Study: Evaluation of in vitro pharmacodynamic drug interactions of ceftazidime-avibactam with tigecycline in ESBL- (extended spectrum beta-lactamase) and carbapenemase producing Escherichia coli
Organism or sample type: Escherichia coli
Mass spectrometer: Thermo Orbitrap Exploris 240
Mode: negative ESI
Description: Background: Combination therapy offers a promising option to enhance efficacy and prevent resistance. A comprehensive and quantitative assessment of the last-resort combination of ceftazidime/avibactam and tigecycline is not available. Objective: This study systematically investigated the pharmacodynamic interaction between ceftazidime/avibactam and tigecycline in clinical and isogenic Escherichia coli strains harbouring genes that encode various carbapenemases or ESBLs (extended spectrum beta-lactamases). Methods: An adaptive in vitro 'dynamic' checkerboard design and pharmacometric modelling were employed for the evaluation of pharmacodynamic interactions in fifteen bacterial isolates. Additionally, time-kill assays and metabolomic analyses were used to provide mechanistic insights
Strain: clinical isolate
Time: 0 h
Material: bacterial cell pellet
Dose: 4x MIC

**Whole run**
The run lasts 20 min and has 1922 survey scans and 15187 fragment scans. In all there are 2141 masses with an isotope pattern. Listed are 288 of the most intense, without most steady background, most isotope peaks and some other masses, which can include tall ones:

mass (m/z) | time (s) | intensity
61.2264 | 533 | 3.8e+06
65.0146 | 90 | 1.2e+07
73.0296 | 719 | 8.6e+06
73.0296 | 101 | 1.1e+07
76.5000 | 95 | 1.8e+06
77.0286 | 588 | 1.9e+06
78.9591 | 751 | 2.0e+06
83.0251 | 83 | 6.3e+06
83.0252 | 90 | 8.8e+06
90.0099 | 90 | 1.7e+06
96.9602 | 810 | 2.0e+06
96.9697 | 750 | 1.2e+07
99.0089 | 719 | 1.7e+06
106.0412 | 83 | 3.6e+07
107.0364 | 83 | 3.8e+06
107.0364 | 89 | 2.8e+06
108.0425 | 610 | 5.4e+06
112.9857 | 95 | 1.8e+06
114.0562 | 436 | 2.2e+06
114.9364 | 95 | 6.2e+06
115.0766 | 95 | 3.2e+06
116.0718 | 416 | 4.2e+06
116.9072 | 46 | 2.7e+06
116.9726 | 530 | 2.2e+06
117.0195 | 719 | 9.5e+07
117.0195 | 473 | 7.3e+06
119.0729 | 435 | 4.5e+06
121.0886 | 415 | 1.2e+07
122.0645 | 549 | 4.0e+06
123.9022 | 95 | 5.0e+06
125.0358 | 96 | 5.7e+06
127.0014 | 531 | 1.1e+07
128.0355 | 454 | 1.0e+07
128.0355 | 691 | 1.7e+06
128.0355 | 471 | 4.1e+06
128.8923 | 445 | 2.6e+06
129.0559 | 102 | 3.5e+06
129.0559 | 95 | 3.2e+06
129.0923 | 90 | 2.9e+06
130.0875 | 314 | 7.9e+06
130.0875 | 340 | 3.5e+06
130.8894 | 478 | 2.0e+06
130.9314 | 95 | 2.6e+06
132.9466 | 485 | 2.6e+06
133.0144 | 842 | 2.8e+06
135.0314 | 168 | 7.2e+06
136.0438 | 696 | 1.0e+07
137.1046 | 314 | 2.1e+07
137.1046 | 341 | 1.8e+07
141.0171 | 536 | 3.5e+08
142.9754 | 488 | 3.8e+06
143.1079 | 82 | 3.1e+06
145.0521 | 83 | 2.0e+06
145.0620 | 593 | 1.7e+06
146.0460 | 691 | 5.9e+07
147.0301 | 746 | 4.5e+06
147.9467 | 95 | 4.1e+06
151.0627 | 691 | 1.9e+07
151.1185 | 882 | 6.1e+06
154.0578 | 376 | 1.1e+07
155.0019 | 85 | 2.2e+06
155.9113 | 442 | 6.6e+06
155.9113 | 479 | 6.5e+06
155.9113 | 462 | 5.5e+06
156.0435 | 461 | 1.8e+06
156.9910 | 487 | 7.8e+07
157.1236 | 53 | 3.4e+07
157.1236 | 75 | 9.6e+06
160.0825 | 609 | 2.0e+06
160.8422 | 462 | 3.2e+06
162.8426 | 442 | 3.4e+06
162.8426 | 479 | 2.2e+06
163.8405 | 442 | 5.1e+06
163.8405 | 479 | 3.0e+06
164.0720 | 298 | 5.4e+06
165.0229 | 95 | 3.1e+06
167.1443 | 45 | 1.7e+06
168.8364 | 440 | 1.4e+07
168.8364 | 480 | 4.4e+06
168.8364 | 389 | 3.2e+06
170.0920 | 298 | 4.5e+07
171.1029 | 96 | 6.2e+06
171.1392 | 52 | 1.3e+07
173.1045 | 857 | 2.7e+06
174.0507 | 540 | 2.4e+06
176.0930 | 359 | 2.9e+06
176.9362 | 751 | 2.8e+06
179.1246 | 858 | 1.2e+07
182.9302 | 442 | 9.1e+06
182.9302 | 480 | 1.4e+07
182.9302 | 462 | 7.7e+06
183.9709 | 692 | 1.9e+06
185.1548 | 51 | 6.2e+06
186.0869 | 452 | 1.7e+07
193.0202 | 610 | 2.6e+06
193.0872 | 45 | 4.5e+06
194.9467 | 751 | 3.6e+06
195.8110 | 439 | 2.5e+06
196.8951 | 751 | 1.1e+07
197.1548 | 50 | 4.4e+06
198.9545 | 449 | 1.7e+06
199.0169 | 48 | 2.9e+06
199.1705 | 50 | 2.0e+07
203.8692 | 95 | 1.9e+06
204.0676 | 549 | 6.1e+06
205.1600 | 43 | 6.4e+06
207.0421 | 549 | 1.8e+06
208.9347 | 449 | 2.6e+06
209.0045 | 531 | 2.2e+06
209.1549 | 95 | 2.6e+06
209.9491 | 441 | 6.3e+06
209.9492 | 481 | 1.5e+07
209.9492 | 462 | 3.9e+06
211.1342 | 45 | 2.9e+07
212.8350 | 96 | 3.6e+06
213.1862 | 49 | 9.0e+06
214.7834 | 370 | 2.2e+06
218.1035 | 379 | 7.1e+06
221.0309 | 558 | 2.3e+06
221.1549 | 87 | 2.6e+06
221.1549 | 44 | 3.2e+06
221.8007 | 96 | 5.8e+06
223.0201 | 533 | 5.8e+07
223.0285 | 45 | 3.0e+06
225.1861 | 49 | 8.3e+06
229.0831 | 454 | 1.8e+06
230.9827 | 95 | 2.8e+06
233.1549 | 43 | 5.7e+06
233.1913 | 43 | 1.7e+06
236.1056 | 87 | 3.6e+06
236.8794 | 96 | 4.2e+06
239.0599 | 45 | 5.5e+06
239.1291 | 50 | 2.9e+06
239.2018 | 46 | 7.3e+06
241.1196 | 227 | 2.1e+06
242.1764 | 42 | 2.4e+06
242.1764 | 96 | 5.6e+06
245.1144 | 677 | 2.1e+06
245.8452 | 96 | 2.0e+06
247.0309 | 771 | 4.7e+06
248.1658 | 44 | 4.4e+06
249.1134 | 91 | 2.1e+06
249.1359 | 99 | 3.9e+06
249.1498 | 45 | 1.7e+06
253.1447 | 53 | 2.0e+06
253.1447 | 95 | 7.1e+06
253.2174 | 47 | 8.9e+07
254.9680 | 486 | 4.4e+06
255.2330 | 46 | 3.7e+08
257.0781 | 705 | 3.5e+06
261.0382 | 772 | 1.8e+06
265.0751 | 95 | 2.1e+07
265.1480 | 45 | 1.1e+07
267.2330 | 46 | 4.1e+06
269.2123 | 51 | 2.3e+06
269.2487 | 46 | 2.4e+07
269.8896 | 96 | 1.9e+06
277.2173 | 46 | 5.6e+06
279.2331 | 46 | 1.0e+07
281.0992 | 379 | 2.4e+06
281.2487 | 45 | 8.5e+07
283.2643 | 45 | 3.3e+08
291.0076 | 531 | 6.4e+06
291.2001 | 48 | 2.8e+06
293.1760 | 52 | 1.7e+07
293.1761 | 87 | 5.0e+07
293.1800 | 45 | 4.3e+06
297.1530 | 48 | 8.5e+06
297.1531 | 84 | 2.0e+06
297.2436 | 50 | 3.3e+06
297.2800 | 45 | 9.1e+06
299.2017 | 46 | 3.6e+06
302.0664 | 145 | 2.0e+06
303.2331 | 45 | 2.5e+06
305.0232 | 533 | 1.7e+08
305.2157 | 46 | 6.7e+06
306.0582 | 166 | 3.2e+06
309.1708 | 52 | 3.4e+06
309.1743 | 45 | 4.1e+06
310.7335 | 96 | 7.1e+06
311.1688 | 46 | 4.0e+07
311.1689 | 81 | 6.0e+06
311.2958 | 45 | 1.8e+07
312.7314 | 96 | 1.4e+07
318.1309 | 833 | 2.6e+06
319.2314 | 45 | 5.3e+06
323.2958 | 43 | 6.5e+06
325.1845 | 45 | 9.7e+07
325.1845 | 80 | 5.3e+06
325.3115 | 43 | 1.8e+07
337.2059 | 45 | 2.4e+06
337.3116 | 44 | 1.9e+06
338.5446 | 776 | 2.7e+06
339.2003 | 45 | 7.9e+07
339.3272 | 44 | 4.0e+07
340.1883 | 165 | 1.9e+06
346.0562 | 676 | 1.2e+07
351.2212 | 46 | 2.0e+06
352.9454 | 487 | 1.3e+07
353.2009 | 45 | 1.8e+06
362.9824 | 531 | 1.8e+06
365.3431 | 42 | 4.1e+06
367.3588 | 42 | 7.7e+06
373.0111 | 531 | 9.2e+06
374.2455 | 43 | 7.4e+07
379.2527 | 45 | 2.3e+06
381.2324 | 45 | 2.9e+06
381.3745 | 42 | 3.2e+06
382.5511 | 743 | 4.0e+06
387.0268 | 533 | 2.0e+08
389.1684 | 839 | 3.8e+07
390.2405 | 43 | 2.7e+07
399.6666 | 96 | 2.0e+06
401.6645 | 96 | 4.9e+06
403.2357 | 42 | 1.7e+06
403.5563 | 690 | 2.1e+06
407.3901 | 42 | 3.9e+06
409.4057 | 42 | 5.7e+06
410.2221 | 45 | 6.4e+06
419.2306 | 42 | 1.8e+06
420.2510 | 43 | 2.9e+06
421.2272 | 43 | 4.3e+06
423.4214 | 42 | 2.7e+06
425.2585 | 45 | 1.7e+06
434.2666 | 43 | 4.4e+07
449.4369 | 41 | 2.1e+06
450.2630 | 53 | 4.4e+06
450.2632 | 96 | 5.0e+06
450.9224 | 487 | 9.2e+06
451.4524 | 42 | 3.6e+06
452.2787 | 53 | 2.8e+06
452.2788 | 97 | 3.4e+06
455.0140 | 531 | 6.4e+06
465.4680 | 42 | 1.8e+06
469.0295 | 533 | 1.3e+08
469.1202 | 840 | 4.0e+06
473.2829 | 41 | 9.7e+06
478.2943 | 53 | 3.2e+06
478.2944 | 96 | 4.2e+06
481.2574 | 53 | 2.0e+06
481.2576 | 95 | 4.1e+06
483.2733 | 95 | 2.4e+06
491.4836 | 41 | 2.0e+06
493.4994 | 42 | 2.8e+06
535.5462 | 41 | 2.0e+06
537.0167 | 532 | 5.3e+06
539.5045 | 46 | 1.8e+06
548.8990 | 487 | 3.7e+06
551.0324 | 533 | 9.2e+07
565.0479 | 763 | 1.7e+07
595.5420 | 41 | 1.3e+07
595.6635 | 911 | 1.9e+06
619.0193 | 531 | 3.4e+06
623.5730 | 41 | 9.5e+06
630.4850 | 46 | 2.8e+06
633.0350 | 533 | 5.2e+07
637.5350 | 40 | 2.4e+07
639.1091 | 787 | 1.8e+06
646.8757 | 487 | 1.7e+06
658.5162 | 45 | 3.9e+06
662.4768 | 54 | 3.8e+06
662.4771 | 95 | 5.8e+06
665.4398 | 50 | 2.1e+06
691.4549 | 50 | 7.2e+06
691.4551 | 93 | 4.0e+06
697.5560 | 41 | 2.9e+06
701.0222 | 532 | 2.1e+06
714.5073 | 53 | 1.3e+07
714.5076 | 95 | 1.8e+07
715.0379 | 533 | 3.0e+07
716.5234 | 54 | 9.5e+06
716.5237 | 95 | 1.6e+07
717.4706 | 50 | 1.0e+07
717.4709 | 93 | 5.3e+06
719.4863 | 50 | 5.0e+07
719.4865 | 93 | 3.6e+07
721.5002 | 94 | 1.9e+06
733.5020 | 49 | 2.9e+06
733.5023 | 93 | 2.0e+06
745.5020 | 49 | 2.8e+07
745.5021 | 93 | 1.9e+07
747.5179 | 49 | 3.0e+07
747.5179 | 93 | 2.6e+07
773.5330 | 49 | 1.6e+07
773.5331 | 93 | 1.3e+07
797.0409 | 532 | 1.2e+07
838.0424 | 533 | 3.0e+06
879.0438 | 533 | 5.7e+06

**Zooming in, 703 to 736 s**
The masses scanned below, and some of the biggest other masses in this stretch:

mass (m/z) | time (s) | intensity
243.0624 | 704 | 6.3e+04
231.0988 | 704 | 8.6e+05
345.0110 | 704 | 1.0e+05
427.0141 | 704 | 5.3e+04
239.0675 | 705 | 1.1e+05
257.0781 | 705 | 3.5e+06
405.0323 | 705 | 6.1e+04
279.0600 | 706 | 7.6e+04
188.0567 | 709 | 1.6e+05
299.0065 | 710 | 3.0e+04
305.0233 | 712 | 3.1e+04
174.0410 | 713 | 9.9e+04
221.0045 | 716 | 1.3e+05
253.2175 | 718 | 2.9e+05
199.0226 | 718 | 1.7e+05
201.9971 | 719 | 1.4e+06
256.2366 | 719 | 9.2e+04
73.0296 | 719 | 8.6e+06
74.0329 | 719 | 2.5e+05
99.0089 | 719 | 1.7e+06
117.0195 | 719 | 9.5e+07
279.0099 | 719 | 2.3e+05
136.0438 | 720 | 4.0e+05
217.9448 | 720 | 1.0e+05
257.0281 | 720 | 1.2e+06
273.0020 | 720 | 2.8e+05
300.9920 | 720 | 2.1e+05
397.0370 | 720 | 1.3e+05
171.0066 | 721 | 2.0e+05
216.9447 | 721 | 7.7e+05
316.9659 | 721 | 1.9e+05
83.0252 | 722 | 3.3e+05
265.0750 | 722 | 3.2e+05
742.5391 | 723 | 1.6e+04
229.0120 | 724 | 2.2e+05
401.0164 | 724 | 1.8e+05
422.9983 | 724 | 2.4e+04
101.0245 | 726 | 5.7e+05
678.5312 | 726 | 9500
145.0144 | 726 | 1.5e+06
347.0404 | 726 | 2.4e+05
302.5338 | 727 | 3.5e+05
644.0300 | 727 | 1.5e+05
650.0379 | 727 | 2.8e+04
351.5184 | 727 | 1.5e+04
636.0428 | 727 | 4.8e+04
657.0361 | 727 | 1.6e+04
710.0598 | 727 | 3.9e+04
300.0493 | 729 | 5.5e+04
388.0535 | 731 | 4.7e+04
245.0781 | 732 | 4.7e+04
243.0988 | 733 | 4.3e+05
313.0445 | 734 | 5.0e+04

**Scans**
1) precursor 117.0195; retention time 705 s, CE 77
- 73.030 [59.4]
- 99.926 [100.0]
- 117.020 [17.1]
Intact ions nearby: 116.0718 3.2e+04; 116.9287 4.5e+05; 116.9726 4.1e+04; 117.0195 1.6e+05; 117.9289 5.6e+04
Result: Ion formula C4H5O4-; adduct and structure open. The spectrum may be mixed.

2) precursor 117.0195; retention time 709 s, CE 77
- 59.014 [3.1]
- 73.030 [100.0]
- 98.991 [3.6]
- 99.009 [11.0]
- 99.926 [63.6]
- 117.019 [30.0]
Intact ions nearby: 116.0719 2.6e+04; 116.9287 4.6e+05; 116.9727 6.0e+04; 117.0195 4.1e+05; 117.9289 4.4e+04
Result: [M-H]- of C4H6O4; best candidate, uncertain: Succinic acid, O=C(O)CCC(=O)O. Confidence 0.60. The spectrum may be mixed.
Possible structures for C4H6O4 [M-H]- (probability): 0.60 Succinic acid, O=C(O)CCC(=O)O; 0.40 not listed
Fragment ions: 73.030 C3H5O2- (loss of CO2); 99.009 C4H3O3- (loss of H2O); 117.019 C4H5O4- precursor

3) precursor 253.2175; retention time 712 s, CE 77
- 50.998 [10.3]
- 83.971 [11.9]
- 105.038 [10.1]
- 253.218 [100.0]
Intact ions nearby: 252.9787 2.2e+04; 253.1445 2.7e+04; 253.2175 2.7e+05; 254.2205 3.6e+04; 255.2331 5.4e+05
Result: Tentative composition C16H29O2-.

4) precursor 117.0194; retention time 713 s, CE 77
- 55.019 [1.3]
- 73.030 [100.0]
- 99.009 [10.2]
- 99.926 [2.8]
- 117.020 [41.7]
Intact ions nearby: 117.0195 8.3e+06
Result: [M-H]- of C4H6O4; a weak lead is Succinic acid, O=C(O)CCC(=O)O or something close to it. Confidence 0.62.
Possible structures for C4H6O4 [M-H]- (probability): 0.44 Succinic acid, O=C(O)CCC(=O)O; 0.56 not listed
Fragment ions: 73.030 C3H5O2- (loss of CO2); 99.009 C4H3O3- (loss of H2O); 117.020 C4H5O4- precursor

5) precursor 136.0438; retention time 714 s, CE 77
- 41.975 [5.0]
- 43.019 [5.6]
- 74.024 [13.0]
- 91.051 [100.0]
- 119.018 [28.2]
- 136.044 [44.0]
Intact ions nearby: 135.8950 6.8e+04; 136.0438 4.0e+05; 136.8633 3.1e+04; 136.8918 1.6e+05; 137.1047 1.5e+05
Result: Tentative composition C4H10NO2S-.

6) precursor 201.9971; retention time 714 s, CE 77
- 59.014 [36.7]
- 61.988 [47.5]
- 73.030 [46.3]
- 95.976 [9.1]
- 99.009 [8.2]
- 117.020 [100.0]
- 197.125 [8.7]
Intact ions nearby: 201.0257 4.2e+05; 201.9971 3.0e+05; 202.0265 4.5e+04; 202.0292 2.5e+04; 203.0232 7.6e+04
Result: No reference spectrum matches. No formula scored well.

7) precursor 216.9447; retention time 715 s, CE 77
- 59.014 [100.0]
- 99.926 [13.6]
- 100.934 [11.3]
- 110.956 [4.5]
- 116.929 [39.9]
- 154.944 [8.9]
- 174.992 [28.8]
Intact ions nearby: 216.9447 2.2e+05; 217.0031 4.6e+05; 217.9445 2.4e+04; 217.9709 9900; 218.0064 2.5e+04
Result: Likely inorganic or metal-containing ion. Confidence 0.80. The spectrum may be mixed.

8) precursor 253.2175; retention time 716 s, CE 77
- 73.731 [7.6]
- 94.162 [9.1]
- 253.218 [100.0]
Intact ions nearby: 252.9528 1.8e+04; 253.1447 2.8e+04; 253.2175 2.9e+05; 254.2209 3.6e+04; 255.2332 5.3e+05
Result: Ion formula C16H29O2-; adduct and structure open. This scan alone may not settle the call.

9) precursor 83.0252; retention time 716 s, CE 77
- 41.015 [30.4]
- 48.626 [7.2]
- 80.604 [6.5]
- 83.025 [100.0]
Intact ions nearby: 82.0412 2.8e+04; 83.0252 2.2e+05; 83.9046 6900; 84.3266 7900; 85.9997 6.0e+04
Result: Ion C3H3N2O-, likely [M-H]- of C3H4N2O; structure open. This scan alone may not settle the call. Confidence 0.92.
Possible structures for C3H4N2O [M-H]- (probability): 0.38 N-cyanoacetamide, CC(=O)NC#N; 0.62 not listed

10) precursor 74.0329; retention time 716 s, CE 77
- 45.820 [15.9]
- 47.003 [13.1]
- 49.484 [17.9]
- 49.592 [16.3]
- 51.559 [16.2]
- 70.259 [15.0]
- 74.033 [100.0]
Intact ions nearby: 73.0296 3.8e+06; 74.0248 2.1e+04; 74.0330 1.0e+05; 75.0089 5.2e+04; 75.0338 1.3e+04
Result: Tentative composition C3H5O2-. The selected precursor is its M+1 isotope peak.

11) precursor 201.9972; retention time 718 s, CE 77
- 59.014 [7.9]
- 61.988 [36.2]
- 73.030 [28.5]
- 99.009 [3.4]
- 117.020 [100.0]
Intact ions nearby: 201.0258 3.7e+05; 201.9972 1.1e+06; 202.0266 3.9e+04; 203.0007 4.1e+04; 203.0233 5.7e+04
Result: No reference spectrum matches. No formula scored well.

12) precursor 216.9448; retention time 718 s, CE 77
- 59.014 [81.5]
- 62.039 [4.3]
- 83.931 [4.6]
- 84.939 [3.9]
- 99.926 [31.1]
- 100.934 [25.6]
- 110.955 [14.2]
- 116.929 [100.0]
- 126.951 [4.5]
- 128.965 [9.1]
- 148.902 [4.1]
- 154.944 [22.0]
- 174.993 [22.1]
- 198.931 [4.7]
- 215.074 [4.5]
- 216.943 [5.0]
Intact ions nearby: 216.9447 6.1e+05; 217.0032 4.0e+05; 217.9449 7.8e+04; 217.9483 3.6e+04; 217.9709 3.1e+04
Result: Likely inorganic or metal-containing ion. Confidence 0.80.

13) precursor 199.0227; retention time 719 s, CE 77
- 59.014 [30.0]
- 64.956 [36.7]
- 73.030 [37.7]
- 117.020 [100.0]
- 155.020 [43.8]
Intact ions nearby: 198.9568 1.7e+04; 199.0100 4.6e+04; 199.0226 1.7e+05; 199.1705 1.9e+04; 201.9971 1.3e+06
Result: Elutes with scan 2, and the two masses fit one molecule, C4H6O4, as [M-H]- there and [M-H+CH3COONa]- here. The ion is then C6H8NaO6-.
Fragment ions: 59.014 C2H3O2-; 73.030 C3H5O2-; 117.020 C4H5O4- (loss of C2H3NaO2)

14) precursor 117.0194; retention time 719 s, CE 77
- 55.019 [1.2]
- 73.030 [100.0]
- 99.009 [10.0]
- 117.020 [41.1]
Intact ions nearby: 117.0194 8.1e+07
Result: [M-H]- of C4H6O4; a weak lead is Succinic acid, O=C(O)CCC(=O)O or something close to it. Confidence 0.62.
Possible structures for C4H6O4 [M-H]- (probability): 0.44 Succinic acid, O=C(O)CCC(=O)O; 0.56 not listed
Fragment ions: 73.030 C3H5O2- (loss of CO2); 99.009 C4H3O3- (loss of H2O); 117.020 C4H5O4- precursor

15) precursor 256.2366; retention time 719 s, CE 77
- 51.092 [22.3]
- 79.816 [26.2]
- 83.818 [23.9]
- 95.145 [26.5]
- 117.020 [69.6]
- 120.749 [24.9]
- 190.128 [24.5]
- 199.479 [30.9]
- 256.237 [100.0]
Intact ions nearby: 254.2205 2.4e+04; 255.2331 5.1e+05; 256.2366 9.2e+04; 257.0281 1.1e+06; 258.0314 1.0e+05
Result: Tentative composition C16H31O2-. The selected precursor is its M+1 isotope peak.

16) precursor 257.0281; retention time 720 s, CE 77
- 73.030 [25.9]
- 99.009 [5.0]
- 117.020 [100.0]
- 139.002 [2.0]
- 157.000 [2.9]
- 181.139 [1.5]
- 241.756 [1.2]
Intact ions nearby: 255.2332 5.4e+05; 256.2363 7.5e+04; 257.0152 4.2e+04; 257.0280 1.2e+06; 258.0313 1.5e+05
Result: Appears at about the same time as scan 2, and together they fit one molecule, C4H6O4, as [M-H]- there and [2M+Na-2H]- here. Without that clue: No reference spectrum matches. No formula scored well.

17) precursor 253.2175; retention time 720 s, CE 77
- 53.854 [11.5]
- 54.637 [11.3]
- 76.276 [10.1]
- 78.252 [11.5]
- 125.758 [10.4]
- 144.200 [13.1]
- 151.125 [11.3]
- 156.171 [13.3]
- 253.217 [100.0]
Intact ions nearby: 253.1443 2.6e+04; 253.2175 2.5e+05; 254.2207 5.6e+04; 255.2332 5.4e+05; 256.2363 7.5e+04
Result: Ion formula C16H29O2-; adduct and structure open. This scan alone may not settle the call.

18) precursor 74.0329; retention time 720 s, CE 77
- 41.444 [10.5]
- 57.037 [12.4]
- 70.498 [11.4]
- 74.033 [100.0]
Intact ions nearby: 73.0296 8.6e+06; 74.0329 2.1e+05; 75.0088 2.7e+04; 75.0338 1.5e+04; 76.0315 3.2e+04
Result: Ion formula C3H5O2-; adduct and structure open. The selected precursor is its M+1 isotope peak.

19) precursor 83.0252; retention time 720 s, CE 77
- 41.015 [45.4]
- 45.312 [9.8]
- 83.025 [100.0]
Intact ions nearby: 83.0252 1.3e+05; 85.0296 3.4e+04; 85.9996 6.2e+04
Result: Ion C3H3N2O-, likely [M-H]- of C3H4N2O; structure open. This scan alone may not settle the call. Confidence 0.74.
Possible structures for C3H4N2O [M-H]- (probability): 0.26 1,3-Dihydroimidazol-2-one, O=c1[nH]cc[nH]1; 0.05 Cyanoacetamide, N#CCC(N)=O; 0.69 not listed

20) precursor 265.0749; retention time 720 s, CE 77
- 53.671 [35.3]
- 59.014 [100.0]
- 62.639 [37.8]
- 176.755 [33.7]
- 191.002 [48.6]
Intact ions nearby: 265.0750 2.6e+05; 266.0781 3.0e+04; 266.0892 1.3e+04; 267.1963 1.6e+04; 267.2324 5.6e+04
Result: Ion C10H17O6S-, likely [M-H]- of C10H18O6S; structure open. This scan alone may not settle the call. Confidence 0.73.
Fragment ions: 59.014 C2H3O2-; 191.002 C6H7O5S- (loss of C4H10O)

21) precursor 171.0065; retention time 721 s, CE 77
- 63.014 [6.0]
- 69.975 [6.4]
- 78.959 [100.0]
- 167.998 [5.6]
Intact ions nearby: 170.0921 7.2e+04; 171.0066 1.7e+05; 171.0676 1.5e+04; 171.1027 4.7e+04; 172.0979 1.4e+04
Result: Ion C3H8O6P-, likely [M-H]- of C3H9O6P; structure open. Confidence 0.98.
Possible structures for C3H9O6P [M-H]- (probability): 0.36 Glycerol 3-phosphate, O=P(O)(O)OCC(O)CO; 0.07 Glycerol 2-phosphate, O=P(O)(O)OC(CO)CO; 0.57 not listed
Fragment ions: 78.959 O3P- (loss of C3H8O3)

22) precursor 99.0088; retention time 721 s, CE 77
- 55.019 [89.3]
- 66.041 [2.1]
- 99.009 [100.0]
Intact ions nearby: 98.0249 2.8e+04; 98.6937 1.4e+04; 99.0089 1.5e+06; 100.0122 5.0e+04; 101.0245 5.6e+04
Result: Comes out with scan 4, whose fragments include this mass, so it may be a piece formed before the scan. Going by this scan only: Ion C4H3O3-, likely [M-H]- of C4H4O3; structure open. This scan alone may not settle the call. Confidence 0.88.
Possible structures for C4H4O3 [M-H]- (probability): 0.31 Succinic anhydride, O=C1CCC(=O)O1; 0.69 not listed
Fragment ions: 55.019 C3H3O- (loss of CO2); 99.009 C4H3O3- precursor

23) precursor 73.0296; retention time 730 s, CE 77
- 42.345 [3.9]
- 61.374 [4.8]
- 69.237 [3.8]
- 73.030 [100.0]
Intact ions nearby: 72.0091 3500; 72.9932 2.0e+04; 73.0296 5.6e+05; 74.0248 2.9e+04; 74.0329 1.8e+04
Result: This mass peaks at the same time as that of scan 4, whose fragments include this mass, so it may be a piece broken off in the ion source. Without that clue: Tentative composition C3H5O2-. This scan alone may not settle the call.

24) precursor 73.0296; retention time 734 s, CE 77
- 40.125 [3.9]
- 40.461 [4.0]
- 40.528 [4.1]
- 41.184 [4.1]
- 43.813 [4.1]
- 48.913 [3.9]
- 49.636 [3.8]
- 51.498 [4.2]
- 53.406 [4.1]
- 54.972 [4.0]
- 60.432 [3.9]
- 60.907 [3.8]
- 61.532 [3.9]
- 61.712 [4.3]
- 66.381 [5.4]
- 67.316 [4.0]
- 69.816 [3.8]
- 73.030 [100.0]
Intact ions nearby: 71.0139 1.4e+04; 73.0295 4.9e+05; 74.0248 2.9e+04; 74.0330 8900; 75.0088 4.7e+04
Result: This mass peaks at the same time as that of scan 4, whose fragments include this mass, so it may be a piece formed before the scan. From this scan alone: Tentative composition C3H5O2-.

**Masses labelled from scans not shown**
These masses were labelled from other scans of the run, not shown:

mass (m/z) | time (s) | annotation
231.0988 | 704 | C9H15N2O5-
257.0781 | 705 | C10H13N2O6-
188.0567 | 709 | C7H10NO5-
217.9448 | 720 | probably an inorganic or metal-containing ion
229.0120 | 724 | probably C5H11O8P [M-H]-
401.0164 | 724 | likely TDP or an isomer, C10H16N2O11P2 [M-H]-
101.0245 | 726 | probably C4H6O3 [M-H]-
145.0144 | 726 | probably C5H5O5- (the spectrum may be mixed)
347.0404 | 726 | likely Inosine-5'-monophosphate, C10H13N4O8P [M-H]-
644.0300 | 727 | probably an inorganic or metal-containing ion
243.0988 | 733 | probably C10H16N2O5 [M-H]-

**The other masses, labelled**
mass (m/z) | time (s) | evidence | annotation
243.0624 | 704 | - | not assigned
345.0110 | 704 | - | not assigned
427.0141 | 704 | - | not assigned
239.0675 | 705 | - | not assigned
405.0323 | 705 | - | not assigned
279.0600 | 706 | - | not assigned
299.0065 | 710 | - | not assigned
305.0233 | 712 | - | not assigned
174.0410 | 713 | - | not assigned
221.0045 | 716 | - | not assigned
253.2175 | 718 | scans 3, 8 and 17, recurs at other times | tentatively C16H29O2- (perhaps background, or a peak's tail)
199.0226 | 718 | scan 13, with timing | probably [M-H+CH3COONa]- of the molecule that gives 117.0195 (tentatively Succinic acid)
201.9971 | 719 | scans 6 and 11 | not assigned
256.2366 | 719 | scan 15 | perhaps an isotope peak of C16H31O2-
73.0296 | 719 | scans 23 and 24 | tentatively C3H5O2-
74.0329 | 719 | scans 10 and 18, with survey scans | probably an isotope peak of 73.0296
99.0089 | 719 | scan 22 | probably C4H4O3 [M-H]-
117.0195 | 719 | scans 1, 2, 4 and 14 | tentatively Succinic acid, C4H6O4 [M-H]- (the spectrum may be mixed)
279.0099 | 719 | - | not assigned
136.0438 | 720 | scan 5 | tentatively C4H10NO2S-
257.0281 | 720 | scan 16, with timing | probably [2M+Na-2H]- of the molecule that gives 117.0195 (tentatively Succinic acid)
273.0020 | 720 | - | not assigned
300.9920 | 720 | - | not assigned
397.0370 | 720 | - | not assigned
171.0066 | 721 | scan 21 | probably C3H9O6P [M-H]-
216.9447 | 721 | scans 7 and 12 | probably an inorganic or metal-containing ion
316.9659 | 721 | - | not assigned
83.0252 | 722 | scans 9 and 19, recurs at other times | probably C3H4N2O [M-H]- (perhaps background, or a peak's tail)
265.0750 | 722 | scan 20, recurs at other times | probably C10H18O6S [M-H]- (perhaps background, or a peak's tail)
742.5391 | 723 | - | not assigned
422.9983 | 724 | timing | probably [M+Na-2H]- of the molecule that gives 401.0164 (likely TDP or an isomer)
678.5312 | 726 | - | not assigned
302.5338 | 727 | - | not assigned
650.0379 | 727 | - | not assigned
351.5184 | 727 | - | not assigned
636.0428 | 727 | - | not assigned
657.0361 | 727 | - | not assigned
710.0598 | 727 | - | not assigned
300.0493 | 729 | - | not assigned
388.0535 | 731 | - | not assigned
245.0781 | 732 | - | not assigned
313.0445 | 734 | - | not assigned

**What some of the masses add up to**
- At 719 s, 3 masses probably come from one molecule, tentatively Succinic acid (C4H6O4): 117.0195 [M-H]-, 199.0226 [M-H+CH3COONa]- and 257.0281 [2M+Na-2H]-.
- At 724 s, 2 masses probably come from one molecule, likely TDP or an isomer (C10H16N2O11P2): 401.0164 [M-H]- and 422.9983 [M+Na-2H]-.